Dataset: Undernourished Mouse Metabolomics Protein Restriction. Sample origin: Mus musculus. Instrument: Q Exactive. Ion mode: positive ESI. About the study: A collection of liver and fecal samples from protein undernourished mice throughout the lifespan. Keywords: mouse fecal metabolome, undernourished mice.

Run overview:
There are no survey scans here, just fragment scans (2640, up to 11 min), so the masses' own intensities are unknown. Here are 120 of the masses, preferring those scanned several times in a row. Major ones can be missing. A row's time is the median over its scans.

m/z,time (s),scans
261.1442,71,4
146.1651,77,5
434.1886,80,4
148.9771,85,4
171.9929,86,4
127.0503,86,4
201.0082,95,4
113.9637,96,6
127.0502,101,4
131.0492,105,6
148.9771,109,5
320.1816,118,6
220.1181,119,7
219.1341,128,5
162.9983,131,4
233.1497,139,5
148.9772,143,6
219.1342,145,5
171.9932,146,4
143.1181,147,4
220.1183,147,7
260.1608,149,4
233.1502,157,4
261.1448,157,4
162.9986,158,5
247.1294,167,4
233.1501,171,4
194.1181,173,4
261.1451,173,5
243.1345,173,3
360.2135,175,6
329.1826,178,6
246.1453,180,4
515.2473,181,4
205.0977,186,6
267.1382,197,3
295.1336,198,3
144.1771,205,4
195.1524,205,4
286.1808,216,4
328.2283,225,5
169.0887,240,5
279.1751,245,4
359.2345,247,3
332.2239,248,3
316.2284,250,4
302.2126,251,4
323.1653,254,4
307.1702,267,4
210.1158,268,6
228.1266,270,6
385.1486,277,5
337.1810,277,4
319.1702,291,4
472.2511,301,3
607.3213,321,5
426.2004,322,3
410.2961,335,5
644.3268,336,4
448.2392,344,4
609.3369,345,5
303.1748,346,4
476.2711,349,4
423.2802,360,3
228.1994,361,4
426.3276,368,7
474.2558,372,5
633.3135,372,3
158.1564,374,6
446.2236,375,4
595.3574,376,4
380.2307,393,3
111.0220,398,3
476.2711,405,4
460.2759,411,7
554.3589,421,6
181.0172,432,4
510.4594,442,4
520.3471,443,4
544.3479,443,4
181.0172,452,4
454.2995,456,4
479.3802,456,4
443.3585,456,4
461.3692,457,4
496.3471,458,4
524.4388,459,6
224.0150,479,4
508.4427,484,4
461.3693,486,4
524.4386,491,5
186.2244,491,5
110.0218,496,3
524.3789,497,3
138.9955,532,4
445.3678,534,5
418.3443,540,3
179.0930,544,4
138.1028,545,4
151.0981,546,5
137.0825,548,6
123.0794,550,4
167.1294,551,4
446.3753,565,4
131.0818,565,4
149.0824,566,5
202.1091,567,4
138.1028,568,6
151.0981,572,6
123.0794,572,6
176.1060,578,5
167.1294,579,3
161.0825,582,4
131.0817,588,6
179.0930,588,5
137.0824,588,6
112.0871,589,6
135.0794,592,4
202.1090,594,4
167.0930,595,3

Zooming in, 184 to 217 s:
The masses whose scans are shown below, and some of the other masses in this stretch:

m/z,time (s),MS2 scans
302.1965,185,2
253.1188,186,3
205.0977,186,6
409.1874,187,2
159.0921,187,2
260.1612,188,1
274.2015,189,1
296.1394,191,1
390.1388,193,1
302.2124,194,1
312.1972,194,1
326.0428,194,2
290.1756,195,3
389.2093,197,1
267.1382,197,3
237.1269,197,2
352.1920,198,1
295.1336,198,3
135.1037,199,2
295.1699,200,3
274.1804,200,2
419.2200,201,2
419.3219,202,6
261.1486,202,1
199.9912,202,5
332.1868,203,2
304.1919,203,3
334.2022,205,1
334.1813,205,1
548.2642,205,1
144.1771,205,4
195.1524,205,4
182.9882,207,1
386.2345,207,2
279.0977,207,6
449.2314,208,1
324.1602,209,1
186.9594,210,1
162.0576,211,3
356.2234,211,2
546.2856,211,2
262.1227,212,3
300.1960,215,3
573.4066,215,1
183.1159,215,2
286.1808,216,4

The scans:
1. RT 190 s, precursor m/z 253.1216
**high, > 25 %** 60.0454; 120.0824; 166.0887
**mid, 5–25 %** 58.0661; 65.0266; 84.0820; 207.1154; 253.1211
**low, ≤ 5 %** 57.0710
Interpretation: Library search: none. No confident formula. Losses from the precursor: CH2O2 to 207.1154. Low-mass fragments fit 60.0454 C2H6NO+, 58.0661 C3H8N+.

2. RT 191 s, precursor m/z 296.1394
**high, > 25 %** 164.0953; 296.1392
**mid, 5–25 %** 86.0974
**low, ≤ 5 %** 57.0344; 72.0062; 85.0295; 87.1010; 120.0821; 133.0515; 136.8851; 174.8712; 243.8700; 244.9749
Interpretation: Best formula C17H17N3O2 as [M+H]+; not identified further.
Peaks: 86.0974: C5H12N+ | 164.0953: C9H12N2O+• | 296.1392: C17H18N3O2+ (precursor)

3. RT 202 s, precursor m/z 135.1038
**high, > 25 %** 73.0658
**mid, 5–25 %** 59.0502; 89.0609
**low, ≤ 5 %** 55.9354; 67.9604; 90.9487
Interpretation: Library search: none. No confident formula. Losses from the precursor: C2H6O to 89.0609. Low-mass fragments fit 73.0658 C4H9O+, 59.0502 C3H7O+.

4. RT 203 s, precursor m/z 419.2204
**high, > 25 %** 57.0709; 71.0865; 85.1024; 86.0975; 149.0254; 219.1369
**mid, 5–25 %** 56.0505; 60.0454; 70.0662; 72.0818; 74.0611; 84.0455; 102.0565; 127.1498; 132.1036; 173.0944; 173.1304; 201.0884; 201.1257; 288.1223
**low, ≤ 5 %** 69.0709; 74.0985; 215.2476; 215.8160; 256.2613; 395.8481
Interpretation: Best ion formula, uncertain: C22H31N2O6+. May be an in-source fragment. Estimated probability 0.51.
Peaks: 56.0505: C3H6N+ | 57.0709: C4H9+ | 60.0454: C2H6NO+ | 71.0865: C5H11+ | 72.0818: C4H10N+ | 219.1369: C14H19O2+ | 288.1223: C16H18NO4+

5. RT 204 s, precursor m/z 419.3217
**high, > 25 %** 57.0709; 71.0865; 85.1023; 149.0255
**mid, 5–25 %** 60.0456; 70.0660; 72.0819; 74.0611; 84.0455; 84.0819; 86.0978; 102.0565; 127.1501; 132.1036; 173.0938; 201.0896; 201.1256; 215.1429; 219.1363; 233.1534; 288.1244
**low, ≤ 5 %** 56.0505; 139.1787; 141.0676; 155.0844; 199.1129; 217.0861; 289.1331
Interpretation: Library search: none. No confident formula. Low-mass fragments fit 71.0865 C5H11+, 70.0660 C4H8N+. Possible markers: 70.0660 (proline immonium).

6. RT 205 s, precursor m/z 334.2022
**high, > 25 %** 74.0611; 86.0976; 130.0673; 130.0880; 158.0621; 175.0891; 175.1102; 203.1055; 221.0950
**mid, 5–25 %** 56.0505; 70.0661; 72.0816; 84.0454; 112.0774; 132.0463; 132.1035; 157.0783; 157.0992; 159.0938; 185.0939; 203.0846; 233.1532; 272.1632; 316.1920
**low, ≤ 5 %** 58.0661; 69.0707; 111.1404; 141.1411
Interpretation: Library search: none. No confident formula. Low-mass fragments fit 84.0454 C4H6NO+, 74.0611 C3H8NO+, 72.0816 C4H10N+, 70.0661 C4H8N+, 56.0505 C3H6N+.

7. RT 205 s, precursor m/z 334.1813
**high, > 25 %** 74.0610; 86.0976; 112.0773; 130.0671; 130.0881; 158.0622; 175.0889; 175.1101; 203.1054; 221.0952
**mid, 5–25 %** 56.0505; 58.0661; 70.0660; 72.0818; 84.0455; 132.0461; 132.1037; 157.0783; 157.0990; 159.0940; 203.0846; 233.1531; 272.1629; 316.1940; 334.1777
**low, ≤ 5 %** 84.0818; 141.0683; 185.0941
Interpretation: Ion C14H28N3O4S+, likely [M+H]+ of C14H27N3O4S; structure open. A better scan would help confirm this. Estimated probability 0.86.
Ranked candidates for C14H27N3O4S [M+H]+: Ala-Ile-Met, CCC(C)C(NC(=O)C(C)N)C(=O)NC(CCSC)C(=O)O, p=26% | Ala-Leu-Met, CSCCC(NC(=O)C(CC(C)C)NC(=O)C(C)N)C(=O)O, p=7% | none of these, p=67%
Peaks: 56.0505: C3H6N+ | 58.0661: C3H8N+ | 70.0660: C4H8N+ | 72.0818: C4H10N+ | 74.0610: C3H8NO+ | 84.0818: C5H10N+ | 159.0940: C7H15N2S+ | 175.0889: C7H15N2OS+ | 175.1101: C10H13N3+• | 203.0846: C8H15N2O2S+ | 221.0952: C8H17N2O3S+ | 233.1531: C13H19N3O+• | 334.1777: C14H28N3O4S+ (precursor)

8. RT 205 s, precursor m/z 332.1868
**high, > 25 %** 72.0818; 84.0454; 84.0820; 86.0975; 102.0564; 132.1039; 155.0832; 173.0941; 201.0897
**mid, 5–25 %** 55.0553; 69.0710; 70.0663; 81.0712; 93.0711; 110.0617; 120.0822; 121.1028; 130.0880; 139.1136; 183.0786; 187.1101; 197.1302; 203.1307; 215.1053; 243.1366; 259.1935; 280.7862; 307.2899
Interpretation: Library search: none. No confident formula. Low-mass fragments fit 84.0454 C4H6NO+, 72.0818 C4H10N+. Possible markers: 84.0454 (glutamate or glutamine fragment).

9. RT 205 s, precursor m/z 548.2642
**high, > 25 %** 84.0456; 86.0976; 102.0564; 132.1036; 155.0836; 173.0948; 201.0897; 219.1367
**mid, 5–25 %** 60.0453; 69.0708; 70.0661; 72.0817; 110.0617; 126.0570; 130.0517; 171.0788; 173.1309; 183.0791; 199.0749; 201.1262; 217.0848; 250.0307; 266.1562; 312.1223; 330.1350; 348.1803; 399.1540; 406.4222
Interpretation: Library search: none. No confident formula. Low-mass fragments fit 72.0817 C4H10N+, 70.0661 C4H8N+, 69.0708 C5H9+, 60.0453 C2H6NO+.

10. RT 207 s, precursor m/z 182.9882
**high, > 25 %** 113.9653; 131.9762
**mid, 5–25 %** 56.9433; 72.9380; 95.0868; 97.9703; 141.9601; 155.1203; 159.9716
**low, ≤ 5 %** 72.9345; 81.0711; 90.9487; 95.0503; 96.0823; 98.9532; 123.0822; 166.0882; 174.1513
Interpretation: Likely inorganic or metal-containing ion. Estimated probability 0.80.

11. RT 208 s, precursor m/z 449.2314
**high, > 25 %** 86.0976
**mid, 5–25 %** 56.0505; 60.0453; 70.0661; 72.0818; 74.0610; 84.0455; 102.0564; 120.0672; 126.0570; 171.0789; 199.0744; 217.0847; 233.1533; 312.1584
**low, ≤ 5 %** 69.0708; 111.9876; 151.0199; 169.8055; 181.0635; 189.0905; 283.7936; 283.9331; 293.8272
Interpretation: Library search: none. No confident formula. Low-mass fragments fit 74.0610 C3H8NO+, 70.0661 C4H8N+, 60.0453 C2H6NO+, 56.0505 C3H6N+.

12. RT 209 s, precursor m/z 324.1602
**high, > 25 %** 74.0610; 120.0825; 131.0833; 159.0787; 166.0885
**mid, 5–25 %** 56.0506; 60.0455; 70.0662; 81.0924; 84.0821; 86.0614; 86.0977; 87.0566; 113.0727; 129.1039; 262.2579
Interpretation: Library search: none. No confident formula. Low-mass fragments fit 74.0610 C3H8NO+, 70.0662 C4H8N+.

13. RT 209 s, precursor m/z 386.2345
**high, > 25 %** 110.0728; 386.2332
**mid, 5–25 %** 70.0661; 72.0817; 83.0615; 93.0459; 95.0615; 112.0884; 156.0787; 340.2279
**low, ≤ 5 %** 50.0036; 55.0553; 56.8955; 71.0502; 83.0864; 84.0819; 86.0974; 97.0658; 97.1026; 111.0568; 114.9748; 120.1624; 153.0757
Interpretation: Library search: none. No confident formula. Losses from the precursor: CH2O2 to 340.2279. Low-mass fragments fit 72.0817 C4H10N+, 70.0661 C4H8N+.

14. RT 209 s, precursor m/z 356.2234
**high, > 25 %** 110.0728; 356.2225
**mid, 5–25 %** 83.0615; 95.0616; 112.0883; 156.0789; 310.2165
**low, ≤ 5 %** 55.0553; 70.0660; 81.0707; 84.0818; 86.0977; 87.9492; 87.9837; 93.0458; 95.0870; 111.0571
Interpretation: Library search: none. Candidate ion formulas, none certain: C22H30NO3+ 0.82. Top candidate: [M+H]+ of C22H29NO3. Losses from the precursor: CH2O2 to 310.2165.

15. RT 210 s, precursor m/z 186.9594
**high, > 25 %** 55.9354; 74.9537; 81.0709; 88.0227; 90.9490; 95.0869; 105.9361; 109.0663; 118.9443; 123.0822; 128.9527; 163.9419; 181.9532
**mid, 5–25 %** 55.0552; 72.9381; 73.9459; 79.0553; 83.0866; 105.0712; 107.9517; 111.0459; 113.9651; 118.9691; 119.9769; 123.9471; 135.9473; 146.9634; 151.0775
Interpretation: Likely inorganic or metal-containing ion. Estimated probability 0.80.

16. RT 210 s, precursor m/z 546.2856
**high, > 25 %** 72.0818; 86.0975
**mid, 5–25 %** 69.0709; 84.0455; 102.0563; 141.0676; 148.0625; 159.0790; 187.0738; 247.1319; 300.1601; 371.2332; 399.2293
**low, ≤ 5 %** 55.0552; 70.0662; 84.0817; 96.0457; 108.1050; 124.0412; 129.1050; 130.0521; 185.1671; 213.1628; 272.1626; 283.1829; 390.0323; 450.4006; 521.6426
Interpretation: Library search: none. No confident formula. Low-mass fragments fit 72.0818 C4H10N+, 69.0709 C5H9+.

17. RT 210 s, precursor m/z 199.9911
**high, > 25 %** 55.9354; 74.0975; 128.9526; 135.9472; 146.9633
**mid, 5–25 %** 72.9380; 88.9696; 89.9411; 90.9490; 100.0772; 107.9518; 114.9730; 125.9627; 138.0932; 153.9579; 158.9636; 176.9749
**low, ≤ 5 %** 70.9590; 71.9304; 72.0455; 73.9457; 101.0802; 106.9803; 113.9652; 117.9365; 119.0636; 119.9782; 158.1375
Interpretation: Likely inorganic or metal-containing ion. Estimated probability 0.80.

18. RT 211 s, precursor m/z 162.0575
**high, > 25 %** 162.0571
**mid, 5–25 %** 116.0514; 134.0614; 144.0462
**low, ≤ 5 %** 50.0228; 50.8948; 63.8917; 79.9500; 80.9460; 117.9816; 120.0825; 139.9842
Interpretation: Best ion formula, uncertain: C6H12NO2S+. This ion alone may not settle the call.

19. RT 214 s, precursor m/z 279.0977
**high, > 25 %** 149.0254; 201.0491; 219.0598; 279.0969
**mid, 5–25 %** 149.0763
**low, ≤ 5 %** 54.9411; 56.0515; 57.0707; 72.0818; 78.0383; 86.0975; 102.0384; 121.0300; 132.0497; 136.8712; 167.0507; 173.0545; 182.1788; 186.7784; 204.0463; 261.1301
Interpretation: Best ion formula, uncertain: C13H15N2O5+. The call may need more than this one scan. Estimated probability 0.63.
Peaks: 57.0707: C4H9+ | 279.0969: C13H15N2O5+ (precursor)

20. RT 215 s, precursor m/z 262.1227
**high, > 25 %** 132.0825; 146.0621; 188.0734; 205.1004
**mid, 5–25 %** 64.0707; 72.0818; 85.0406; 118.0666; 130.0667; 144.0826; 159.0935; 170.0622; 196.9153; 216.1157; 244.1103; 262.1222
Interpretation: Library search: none. No confident formula. Losses from the precursor: CH2O2 to 216.1157. Low-mass fragments fit 85.0406 C3H5N2O+.

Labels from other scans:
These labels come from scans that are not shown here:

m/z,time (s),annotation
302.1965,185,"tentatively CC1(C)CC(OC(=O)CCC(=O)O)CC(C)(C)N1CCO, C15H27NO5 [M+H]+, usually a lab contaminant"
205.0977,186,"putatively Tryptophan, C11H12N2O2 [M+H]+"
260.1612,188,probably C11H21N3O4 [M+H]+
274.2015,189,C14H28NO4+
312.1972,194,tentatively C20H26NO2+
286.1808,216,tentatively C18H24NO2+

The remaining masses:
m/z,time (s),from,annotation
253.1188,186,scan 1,unassigned
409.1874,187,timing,probably [2M+H]+ of the molecule that gives 205.0977 (putatively Tryptophan)
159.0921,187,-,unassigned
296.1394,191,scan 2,probably C17H17N3O2 [M+H]+
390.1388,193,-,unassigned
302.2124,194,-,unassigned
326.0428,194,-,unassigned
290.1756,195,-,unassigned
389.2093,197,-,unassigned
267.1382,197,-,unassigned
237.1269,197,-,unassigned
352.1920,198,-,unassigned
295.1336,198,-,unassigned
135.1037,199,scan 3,unassigned
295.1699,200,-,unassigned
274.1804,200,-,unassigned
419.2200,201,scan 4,tentatively C22H31N2O6+
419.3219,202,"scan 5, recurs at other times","unassigned (perhaps background, or a peak's tail)"
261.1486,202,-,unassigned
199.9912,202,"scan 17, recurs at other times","probably an inorganic or metal-containing ion (perhaps background, or a peak's tail)"
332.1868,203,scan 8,unassigned
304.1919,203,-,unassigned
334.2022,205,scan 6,unassigned
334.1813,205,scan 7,probably C14H27N3O4S [M+H]+
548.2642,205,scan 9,unassigned
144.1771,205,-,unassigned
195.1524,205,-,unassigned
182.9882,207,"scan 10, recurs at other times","probably an inorganic or metal-containing ion (perhaps background, or a peak's tail)"
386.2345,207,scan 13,unassigned
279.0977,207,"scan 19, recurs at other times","tentatively C13H15N2O5+ (perhaps background, or a peak's tail)"
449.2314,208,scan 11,unassigned
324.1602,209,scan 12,unassigned
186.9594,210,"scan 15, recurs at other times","probably an inorganic or metal-containing ion (perhaps background, or a peak's tail)"
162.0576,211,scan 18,tentatively C6H12NO2S+
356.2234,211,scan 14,unassigned
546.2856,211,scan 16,unassigned
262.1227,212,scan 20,unassigned
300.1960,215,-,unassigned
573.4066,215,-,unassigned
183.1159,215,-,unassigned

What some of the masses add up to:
- At 186 s, 2 masses probably come from one molecule, putatively Tryptophan (C11H12N2O2): 205.0977 [M+H]+ and 409.1874 [2M+H]+.